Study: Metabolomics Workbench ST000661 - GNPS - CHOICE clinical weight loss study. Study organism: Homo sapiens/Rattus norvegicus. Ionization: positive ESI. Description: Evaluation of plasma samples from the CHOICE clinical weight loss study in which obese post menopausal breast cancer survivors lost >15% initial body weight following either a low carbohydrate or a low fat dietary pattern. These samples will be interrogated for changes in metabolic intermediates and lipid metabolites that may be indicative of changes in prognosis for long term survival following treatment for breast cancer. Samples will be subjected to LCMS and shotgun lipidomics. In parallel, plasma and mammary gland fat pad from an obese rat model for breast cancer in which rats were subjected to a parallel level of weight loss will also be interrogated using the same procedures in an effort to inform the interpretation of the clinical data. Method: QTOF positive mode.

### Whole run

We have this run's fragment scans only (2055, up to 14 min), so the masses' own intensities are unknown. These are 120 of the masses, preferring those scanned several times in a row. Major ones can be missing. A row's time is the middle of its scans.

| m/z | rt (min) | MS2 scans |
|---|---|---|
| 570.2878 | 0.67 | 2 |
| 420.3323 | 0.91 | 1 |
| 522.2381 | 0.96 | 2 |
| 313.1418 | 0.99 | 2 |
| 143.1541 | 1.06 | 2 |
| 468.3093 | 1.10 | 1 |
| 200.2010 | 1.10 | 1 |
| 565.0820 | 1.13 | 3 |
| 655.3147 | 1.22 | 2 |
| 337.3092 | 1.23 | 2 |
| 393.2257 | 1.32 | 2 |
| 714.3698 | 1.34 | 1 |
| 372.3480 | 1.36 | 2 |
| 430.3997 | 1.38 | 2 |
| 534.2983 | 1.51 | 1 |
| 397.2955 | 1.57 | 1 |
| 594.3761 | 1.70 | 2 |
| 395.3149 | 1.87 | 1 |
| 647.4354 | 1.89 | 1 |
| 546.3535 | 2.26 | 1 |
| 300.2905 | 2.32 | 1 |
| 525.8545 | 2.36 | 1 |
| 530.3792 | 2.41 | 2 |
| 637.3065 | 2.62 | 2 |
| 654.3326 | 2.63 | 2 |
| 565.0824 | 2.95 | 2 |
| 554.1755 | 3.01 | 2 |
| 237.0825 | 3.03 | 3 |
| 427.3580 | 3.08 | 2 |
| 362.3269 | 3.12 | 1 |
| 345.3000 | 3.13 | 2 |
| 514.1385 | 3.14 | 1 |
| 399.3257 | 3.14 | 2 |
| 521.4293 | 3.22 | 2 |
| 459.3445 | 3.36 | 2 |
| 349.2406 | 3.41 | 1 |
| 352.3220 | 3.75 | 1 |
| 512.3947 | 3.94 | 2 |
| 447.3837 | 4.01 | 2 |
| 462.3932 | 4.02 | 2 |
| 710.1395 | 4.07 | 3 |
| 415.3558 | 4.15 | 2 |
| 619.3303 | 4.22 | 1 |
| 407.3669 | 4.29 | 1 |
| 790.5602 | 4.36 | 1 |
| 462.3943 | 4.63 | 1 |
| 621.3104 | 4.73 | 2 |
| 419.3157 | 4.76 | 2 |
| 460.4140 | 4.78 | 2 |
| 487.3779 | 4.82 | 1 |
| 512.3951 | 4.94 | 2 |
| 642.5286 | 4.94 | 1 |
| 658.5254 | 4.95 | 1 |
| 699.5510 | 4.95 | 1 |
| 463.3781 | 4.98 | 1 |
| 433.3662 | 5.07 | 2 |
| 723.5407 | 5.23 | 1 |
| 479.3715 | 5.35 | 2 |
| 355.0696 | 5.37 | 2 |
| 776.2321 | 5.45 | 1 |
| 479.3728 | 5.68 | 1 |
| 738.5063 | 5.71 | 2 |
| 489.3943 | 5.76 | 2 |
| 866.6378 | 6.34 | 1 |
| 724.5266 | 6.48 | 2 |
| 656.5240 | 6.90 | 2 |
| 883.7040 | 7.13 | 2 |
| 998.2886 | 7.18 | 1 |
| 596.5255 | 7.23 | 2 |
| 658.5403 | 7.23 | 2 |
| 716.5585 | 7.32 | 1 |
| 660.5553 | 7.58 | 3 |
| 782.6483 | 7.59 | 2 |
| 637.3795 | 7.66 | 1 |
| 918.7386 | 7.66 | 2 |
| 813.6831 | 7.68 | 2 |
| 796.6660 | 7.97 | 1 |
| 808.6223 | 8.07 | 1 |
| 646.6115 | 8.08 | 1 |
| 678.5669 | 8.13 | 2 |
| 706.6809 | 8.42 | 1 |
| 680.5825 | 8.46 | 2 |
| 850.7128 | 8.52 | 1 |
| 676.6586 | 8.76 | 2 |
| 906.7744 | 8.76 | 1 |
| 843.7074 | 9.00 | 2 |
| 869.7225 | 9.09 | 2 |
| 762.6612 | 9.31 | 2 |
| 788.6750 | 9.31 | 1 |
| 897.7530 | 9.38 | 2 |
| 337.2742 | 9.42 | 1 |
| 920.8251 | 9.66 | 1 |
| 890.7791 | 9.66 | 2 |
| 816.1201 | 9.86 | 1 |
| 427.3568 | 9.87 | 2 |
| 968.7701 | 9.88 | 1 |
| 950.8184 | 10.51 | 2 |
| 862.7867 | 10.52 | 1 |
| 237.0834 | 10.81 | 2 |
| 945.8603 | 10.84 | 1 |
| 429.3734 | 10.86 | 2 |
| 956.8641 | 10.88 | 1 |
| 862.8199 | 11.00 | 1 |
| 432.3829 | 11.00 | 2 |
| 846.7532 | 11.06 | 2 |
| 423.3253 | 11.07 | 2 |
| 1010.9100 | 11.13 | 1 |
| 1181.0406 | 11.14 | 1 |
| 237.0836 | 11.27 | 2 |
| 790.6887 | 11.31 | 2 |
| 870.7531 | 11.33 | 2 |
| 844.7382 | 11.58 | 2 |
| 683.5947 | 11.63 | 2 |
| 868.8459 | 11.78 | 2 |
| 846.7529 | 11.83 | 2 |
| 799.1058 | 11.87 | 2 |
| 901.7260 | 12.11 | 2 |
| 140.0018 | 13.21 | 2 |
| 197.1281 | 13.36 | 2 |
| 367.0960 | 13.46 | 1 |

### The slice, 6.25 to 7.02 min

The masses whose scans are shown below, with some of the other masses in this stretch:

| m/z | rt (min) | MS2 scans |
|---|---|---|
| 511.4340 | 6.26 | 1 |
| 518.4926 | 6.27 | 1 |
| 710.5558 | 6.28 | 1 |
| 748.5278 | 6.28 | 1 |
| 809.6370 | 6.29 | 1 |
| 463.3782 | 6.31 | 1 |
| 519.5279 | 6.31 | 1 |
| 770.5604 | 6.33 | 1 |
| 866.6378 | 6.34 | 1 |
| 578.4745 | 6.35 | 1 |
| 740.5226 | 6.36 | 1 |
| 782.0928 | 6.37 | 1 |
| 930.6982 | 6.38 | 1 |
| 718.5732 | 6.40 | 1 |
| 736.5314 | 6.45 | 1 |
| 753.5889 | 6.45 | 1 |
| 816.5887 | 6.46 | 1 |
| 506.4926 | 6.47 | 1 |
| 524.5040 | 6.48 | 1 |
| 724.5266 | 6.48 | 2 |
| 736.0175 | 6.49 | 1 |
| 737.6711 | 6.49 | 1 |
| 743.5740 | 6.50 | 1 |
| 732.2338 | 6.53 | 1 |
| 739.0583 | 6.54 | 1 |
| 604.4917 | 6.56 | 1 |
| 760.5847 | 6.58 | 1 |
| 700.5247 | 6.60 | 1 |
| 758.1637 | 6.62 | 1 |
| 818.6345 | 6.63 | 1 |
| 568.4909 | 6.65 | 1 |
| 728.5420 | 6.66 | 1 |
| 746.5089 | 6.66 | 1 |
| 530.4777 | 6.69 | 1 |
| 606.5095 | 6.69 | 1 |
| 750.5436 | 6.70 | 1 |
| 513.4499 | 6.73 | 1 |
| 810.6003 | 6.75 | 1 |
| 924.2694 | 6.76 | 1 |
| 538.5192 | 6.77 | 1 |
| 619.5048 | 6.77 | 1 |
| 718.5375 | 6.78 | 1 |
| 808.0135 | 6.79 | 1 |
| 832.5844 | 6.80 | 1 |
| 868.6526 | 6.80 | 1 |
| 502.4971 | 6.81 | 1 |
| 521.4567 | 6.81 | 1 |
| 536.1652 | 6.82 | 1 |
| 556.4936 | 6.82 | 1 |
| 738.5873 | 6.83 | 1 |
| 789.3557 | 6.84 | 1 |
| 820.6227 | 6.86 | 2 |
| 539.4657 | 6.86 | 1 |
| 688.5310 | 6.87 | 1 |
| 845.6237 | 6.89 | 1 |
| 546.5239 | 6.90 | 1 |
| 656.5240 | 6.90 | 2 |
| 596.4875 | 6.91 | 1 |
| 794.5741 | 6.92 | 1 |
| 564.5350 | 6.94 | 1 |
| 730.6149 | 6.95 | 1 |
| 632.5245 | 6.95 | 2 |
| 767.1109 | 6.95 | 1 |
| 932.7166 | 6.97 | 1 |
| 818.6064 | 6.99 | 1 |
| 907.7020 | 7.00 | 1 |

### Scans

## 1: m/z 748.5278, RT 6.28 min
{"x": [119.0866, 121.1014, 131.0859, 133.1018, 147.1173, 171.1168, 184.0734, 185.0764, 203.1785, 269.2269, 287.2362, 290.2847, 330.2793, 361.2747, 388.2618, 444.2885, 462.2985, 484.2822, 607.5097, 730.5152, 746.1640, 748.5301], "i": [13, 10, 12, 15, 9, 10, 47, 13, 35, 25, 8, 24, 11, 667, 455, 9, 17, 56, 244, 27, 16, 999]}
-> Composition C43H75NO7P+; not identified further. Estimated probability 1.00.
Peak formulas, by exact mass: 748.5301: C43H75NO7P+ (precursor); 730.5152: C43H73NO6P+; 607.5097: C41H67O3+; 484.2822: C25H43NO6P+; 388.2618: C20H39NO4P+; 361.2747: C23H37O3+; 184.0734: C5H15NO4P+

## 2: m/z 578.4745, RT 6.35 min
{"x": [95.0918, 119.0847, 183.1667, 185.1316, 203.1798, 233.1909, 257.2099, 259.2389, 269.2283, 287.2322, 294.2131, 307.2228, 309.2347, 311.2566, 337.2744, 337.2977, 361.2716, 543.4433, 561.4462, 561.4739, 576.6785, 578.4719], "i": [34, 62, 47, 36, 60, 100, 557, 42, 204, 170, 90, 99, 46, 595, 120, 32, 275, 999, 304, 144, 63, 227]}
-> diacylglycerol; DG 32:4; C35H60O5; [M+NH4]+. Sum composition; the individual chains are not resolved.
Peak formulas, by exact mass: 561.4739: C35H63NO4+•; 543.4433: C35H59O4+; 337.2744: C21H37O3+; 269.2283: C20H29+; 233.1909: C16H25O+; 203.1798: C15H23+

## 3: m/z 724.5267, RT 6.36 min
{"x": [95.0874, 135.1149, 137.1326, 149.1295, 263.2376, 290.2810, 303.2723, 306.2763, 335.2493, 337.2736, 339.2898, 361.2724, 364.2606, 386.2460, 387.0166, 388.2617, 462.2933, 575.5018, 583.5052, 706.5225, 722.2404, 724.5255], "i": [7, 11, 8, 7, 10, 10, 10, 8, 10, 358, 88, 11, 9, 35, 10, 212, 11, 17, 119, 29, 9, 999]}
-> Tentatively the lipid PE O-36:5 (C41H74NO7P, [M+H]+). Estimated probability 0.62.
Peak formulas, by exact mass: 724.5255: C41H75NO7P+ (precursor); 575.5018: C37H67O4+; 388.2617: C20H39NO4P+; 386.2460: C20H37NO4P+; 339.2898: C21H39O3+; 337.2736: C21H37O3+

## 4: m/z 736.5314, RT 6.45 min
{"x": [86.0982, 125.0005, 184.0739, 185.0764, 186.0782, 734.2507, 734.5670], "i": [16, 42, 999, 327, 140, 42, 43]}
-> Lipid: PC O-34:6 (C42H74NO7P, [M+H]+).
Peak formulas, by exact mass: 184.0739: C5H15NO4P+; 125.0005: C2H6O4P+

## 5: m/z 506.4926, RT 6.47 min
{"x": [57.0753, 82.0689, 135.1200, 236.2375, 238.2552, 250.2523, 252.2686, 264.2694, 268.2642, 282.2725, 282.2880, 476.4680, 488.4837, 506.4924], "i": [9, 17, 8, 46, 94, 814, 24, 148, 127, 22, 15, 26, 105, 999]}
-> Composition C33H64NO2+; not identified further. Estimated probability 1.00.
Peak formulas, by exact mass: 506.4924: C33H64NO2+ (precursor); 488.4837: C33H62NO+; 268.2642: C17H34NO+; 264.2694: C18H34N+; 250.2523: C17H32N+; 236.2375: C16H30N+

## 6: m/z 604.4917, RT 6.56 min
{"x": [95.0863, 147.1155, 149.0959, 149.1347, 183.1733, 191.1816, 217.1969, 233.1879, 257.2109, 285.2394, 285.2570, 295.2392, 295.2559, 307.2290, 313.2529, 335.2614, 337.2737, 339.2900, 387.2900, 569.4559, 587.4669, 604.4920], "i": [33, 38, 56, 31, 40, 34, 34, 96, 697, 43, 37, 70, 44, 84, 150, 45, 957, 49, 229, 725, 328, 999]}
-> [M+NH4]+ of DG 34:5, C37H62O5 (rule-based lipid annotation).
Peak formulas, by exact mass: 604.4920: C37H66NO5+ (precursor); 587.4669: C37H63O5+; 569.4559: C37H61O4+; 387.2900: C25H39O3+; 339.2900: C21H39O3+; 337.2737: C21H37O3+; 313.2529: C22H33O+; 307.2290: C19H31O3+; 257.2109: C15H29O3+; 149.0959: C10H13O+

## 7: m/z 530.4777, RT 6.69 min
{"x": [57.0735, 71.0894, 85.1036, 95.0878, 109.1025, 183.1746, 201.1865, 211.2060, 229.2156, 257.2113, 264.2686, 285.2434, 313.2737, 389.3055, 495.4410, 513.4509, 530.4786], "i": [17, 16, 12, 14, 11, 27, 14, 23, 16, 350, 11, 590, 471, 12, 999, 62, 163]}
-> Level 3: DG 28:0 | C31H60O5 | [M+NH4]+.
Peak formulas, by exact mass: 530.4786: C31H64NO5+ (precursor); 513.4509: C31H61O5+; 495.4410: C31H59O4+; 313.2737: C19H37O3+; 285.2434: C17H33O3+; 257.2113: C15H29O3+

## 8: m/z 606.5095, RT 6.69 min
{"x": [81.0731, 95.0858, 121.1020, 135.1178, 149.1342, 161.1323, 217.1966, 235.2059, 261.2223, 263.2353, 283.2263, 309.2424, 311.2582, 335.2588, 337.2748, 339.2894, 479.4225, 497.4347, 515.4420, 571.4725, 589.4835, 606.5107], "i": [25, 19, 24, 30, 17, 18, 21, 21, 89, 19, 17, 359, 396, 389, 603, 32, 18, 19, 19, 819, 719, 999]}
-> [M+NH4]+ of DG 34:4, C37H64O5 (rule-based lipid annotation).
Peak formulas, by exact mass: 606.5107: C37H68NO5+ (precursor); 589.4835: C37H65O5+; 571.4725: C37H63O4+; 337.2748: C21H37O3+; 335.2588: C21H35O3+; 311.2582: C19H35O3+; 309.2424: C19H33O3+; 261.2223: C18H29O+

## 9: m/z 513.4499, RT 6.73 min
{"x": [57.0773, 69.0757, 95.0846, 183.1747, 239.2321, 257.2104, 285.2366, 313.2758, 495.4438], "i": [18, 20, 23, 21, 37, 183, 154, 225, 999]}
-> Elutes with scan 7, and the two masses fit one molecule, C31H60O5, as [M+NH4]+ there and [M+H]+ here. The ion is then C31H61O5+.
Peak formulas, by exact mass: 495.4438: C31H59O4+; 313.2758: C19H37O3+; 257.2104: C15H29O3+

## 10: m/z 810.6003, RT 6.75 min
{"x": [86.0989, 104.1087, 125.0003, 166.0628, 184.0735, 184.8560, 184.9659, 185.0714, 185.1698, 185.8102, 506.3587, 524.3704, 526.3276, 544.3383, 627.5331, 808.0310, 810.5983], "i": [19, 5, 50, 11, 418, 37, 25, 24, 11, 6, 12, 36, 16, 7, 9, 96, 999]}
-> Fragments are those of a phosphatidylcholine. Mass fits PC 38:4, C46H84NO8P, as [M+H]+.
Peak formulas, by exact mass: 810.5983: C46H85NO8P+ (precursor); 524.3704: C26H55NO7P+; 184.0735: C5H15NO4P+; 125.0003: C2H6O4P+

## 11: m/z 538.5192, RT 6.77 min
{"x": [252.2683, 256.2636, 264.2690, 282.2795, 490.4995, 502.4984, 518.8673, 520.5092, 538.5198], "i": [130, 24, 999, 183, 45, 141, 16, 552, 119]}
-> ceramide; Cer 18:1;O2/16:0; C34H67NO3; [M+H]+. Double-bond positions are not determined.
Peak formulas, by exact mass: 538.5198: C34H68NO3+ (precursor); 520.5092: C34H66NO2+; 502.4984: C34H64NO+; 490.4995: C33H64NO+; 282.2795: C18H36NO+; 264.2690: C18H34N+; 252.2683: C17H34N+

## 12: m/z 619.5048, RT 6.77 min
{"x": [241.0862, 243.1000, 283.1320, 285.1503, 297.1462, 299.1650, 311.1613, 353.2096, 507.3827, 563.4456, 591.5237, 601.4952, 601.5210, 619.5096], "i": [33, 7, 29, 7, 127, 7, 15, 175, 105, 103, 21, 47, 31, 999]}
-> Neutral losses: H2O to 601.4952, C4H8 to 563.4456. Formula candidates: C37H67N2O5+, score 0.55; C40H68NaO3+, score 0.32. If right, neutral C37H66N2O5, [M+H]+. If C37H67N2O5+: fragment formulas: 601.4952 C37H65N2O4+, 563.4456 C33H59N2O5+, 507.3827 C29H51N2O5+, 353.2096 C18H29N2O5+, 311.1613 C15H23N2O5+, 299.1650 C19H23O3+, 297.1462 C14H21N2O5+, 285.1503 C18H21O3+, 283.1320 C18H19O3+, 241.0862 C15H13O3+.

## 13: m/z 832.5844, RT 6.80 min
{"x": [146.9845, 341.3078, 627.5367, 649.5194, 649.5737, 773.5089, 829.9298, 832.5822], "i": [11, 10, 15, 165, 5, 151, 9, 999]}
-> Comes out with scan 10, and the two masses fit one molecule, C46H84NO8P, as [M+H]+ there and [M+Na]+ here. The ion is then C46H84NNaO8P+.
Peak formulas, by exact mass: 832.5822: C46H84NNaO8P+ (precursor); 773.5089: C43H75NaO8P+; 146.9845: C4H4O4P+

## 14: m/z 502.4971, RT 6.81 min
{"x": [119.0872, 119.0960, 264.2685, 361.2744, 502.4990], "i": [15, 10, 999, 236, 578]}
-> Elutes with scan 11, and the two masses fit one molecule, C34H67NO3, as [M+H]+ there and [M+H-2H2O]+ here. The ion is then C34H64NO+.
Peak formulas, by exact mass: 502.4990: C34H64NO+ (precursor); 264.2685: C18H34N+

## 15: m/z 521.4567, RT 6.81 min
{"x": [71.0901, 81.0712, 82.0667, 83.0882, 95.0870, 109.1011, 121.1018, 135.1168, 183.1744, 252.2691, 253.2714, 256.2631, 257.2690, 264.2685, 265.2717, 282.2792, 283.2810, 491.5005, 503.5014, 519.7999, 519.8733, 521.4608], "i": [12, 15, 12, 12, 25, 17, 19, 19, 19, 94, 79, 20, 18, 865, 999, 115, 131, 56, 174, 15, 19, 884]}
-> Tentative composition C33H61O4+. This ion alone may not settle the call. Some main peaks are unassigned, so the spectrum may be mixed.

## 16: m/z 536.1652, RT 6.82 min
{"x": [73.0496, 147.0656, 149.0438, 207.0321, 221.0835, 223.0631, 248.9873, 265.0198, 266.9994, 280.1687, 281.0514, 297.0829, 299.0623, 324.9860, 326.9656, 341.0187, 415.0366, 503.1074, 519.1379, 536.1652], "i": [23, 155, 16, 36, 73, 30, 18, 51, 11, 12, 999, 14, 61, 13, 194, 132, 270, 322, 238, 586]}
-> Reads as siloxane background ion. Estimated probability 0.95.

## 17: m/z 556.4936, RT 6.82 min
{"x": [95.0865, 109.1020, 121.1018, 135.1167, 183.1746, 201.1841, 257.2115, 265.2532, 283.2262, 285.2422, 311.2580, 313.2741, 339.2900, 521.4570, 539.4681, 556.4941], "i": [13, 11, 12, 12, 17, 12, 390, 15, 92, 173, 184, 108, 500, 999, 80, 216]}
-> Fragments are those of a diacylglycerol. Mass fits DG 30:1, C33H62O5, as [M+NH4]+.
Peak formulas, by exact mass: 556.4941: C33H66NO5+ (precursor); 539.4681: C33H63O5+; 521.4570: C33H61O4+; 339.2900: C21H39O3+; 313.2741: C19H37O3+; 311.2580: C19H35O3+; 285.2422: C17H33O3+; 283.2262: C17H31O3+; 257.2115: C15H29O3+

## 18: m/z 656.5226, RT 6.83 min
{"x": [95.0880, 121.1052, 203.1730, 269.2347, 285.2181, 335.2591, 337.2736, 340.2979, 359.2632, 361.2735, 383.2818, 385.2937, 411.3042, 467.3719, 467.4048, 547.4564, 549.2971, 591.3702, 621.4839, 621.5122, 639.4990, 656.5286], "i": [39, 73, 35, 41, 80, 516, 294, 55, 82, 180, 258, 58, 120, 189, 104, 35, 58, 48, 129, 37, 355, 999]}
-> Tentative composition C41H70NO5+.
Peak formulas, by exact mass: 656.5286: C41H70NO5+ (precursor); 639.4990: C41H67O5+; 467.3719: C28H51O5+; 385.2937: C22H41O5+; 383.2818: C22H39O5+; 361.2735: C23H37O3+; 359.2632: C26H33N+•; 337.2736: C21H37O3+; 335.2591: C21H35O3+

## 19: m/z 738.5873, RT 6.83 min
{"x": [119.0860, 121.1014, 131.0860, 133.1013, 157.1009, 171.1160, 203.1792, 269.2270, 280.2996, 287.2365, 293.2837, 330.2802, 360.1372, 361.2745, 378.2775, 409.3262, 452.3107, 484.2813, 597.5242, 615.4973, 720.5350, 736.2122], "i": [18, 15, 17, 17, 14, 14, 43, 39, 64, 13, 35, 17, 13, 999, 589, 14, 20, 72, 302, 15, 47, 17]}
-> Formula candidates: C43H80NO8+, score 0.83. If right, neutral C43H79NO8, [M+H]+. If C43H80NO8+: fragments: 597.5242 C40H69O3+, 361.2745 C23H37O3+, 280.2996 C19H38N+, 203.1792 C15H23+.

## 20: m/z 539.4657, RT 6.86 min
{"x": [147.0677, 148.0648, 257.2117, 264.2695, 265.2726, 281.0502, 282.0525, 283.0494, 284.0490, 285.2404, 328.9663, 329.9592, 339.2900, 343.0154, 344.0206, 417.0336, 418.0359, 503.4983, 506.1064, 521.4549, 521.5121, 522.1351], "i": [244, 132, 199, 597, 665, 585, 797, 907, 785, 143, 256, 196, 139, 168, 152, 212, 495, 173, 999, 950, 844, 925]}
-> Appears at about the same time as scan 17, and together they fit one molecule, C33H62O5, as [M+NH4]+ there and [M+H]+ here. The ion is then C33H63O5+.

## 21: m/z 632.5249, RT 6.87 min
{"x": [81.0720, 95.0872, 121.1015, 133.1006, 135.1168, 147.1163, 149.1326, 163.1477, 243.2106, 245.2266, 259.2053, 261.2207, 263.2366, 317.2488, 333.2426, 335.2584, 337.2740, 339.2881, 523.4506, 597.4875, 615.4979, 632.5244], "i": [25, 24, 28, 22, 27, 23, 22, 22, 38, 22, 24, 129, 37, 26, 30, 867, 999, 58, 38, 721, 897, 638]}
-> Level 3: DG 18:2_18:3 | C39H66O5 | [M+NH4]+.
Peak formulas, by exact mass: 615.4979: C39H67O5+; 597.4875: C39H65O4+; 337.2740: C21H37O3+; 335.2584: C21H35O3+; 261.2207: C18H29O+

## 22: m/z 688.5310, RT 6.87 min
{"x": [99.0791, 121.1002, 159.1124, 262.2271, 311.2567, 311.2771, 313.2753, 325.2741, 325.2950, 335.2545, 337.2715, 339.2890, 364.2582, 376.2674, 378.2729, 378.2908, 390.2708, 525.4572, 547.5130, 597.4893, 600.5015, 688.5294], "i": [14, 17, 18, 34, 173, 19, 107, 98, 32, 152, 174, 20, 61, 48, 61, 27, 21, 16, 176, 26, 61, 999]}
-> Tentative composition C38H75NO7P+. A better scan would help confirm this.

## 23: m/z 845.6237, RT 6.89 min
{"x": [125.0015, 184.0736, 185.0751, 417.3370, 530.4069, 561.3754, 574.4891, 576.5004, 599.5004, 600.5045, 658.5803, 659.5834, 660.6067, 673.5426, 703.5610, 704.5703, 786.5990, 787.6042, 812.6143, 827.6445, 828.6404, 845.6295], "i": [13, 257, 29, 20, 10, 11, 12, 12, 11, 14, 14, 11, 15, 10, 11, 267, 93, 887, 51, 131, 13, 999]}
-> Tentatively the lipid PC O-40:5 (C48H88NO7P, [M+Na]+). What was isolated is the M+1 isotope of that ion. Estimated probability 0.57.

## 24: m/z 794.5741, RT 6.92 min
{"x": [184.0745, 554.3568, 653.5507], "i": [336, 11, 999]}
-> Tentative composition C45H81NO8P+. Estimated probability 0.82.
Peak formulas, by exact mass: 653.5507: C43H73O4+; 184.0745: C5H15NO4P+

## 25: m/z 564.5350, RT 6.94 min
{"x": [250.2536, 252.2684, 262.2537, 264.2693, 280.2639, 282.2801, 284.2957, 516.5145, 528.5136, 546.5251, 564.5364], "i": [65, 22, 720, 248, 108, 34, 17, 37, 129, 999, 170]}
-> Tentatively the lipid Cer 36:2;O2 (C36H69NO3, [M+H]+). Estimated probability 0.58.
Peak formulas, by exact mass: 564.5364: C36H70NO3+ (precursor); 546.5251: C36H68NO2+; 528.5136: C36H66NO+; 280.2639: C18H34NO+; 264.2693: C18H34N+; 262.2537: C18H32N+; 250.2536: C17H32N+

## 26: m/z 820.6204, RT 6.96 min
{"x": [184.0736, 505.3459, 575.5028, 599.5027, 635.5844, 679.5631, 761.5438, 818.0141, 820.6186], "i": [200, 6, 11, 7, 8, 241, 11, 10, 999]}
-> C48H87NO7P+; most likely C48H86NO7P as [M+H]+. No structure assigned. Estimated probability 0.79.
Peak formulas, by exact mass: 820.6186: C48H87NO7P+ (precursor); 679.5631: C38H80O7P+; 575.5028: C37H67O4+; 184.0736: C5H15NO4P+

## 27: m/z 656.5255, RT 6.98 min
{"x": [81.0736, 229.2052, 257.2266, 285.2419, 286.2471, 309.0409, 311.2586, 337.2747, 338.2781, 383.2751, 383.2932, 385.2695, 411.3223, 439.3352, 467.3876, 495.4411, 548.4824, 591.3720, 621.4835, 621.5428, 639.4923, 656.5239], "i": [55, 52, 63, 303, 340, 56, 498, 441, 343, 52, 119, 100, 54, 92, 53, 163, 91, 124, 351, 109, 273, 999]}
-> C41H70NO5+; most likely C41H66O5 as [M+NH4]+. No structure assigned.

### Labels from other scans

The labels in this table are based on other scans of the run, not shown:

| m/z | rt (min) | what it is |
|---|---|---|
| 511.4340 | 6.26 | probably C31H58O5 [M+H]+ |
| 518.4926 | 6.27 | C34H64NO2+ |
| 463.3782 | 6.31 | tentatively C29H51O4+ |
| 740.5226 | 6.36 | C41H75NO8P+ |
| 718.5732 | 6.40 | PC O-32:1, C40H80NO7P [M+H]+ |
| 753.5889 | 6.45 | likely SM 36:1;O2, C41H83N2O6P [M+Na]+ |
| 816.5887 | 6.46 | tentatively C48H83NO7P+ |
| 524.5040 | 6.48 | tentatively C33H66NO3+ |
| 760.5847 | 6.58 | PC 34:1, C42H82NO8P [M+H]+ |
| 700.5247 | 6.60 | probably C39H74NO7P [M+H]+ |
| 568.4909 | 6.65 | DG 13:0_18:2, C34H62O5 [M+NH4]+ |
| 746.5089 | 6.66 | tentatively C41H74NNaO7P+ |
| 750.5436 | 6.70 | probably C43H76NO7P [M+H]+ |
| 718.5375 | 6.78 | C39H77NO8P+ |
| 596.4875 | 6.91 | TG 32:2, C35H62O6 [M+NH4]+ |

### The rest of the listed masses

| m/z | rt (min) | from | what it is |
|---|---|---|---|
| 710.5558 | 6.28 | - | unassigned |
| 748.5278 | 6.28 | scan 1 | C43H75NO7P+ |
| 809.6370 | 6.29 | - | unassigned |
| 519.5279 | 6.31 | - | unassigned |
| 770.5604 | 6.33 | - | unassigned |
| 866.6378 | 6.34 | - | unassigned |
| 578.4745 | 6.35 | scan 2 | DG 32:4, C35H60O5 [M+NH4]+ |
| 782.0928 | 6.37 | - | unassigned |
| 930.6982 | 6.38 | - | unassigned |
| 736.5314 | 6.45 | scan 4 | PC O-34:6, C42H74NO7P [M+H]+ |
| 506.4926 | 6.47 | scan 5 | C33H64NO2+ |
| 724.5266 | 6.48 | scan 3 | tentatively PE O-36:5, C41H74NO7P [M+H]+ |
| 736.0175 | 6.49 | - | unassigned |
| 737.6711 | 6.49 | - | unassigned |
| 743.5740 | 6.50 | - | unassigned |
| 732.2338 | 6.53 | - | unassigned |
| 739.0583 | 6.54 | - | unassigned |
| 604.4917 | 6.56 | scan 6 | DG 34:5, C37H62O5 [M+NH4]+ |
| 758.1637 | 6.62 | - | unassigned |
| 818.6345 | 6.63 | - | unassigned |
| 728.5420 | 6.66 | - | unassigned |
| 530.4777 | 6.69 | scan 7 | DG 28:0, C31H60O5 [M+NH4]+ |
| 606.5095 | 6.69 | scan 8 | DG 34:4, C37H64O5 [M+NH4]+ |
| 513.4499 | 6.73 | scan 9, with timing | probably [M+H]+ of the molecule that gives 530.4777 (DG 28:0) |
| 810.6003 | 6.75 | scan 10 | PC 38:4, C46H84NO8P [M+H]+ |
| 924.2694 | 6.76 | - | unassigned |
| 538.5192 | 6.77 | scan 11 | Cer 18:1;O2/16:0, C34H67NO3 [M+H]+ |
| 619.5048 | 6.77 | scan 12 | unassigned |
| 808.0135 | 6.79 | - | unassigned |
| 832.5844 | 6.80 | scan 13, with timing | probably [M+Na]+ of the molecule that gives 810.6003 (PC 38:4) |
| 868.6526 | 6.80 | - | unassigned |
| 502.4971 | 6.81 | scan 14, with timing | probably [M+H-2H2O]+ of the molecule that gives 538.5192 (Cer 18:1;O2/16:0) |
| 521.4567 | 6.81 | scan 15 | tentatively C33H61O4+ (the spectrum may be mixed) |
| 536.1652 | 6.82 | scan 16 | probably a siloxane background ion |
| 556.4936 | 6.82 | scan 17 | DG 30:1, C33H62O5 [M+NH4]+ |
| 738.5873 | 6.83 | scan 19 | unassigned |
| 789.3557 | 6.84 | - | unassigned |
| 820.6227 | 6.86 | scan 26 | probably C48H86NO7P [M+H]+ |
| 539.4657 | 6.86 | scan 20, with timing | probably [M+H]+ of the molecule that gives 556.4936 (DG 30:1) |
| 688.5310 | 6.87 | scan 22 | tentatively C38H75NO7P+ |
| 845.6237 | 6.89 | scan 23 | perhaps an isotope peak of C48H88NNaO7P+ |
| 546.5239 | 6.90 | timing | probably [M+H-H2O]+ of the molecule that gives 564.5350 (tentatively Cer 36:2;O2) |
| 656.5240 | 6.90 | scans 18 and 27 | probably C41H66O5 [M+NH4]+ |
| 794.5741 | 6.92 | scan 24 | tentatively C45H81NO8P+ |
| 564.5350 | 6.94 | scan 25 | tentatively Cer 36:2;O2, C36H69NO3 [M+H]+ |
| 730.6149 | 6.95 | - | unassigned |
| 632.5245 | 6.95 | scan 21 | DG 18:2_18:3, C39H66O5 [M+NH4]+ |
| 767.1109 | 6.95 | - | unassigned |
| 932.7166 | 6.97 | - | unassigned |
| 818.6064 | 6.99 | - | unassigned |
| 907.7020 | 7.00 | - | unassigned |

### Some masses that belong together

- At 6.69 min, 2 masses probably come from one molecule, DG 28:0 (C31H60O5): 530.4777 [M+NH4]+ and 513.4499 [M+H]+.
- At 6.75 min, 2 masses probably come from one molecule, PC 38:4 (C46H84NO8P): 810.6003 [M+H]+ and 832.5844 [M+Na]+.
- At 6.77 min, 2 masses probably come from one molecule, Cer 18:1;O2/16:0 (C34H67NO3): 538.5192 [M+H]+ and 502.4971 [M+H-2H2O]+.
- At 6.82 min, 2 masses probably come from one molecule, DG 30:1 (C33H62O5): 556.4936 [M+NH4]+ and 539.4657 [M+H]+.
- At 6.94 min, 2 masses probably come from one molecule, tentatively Cer 36:2;O2 (C36H69NO3): 564.5350 [M+H]+ and 546.5239 [M+H-H2O]+.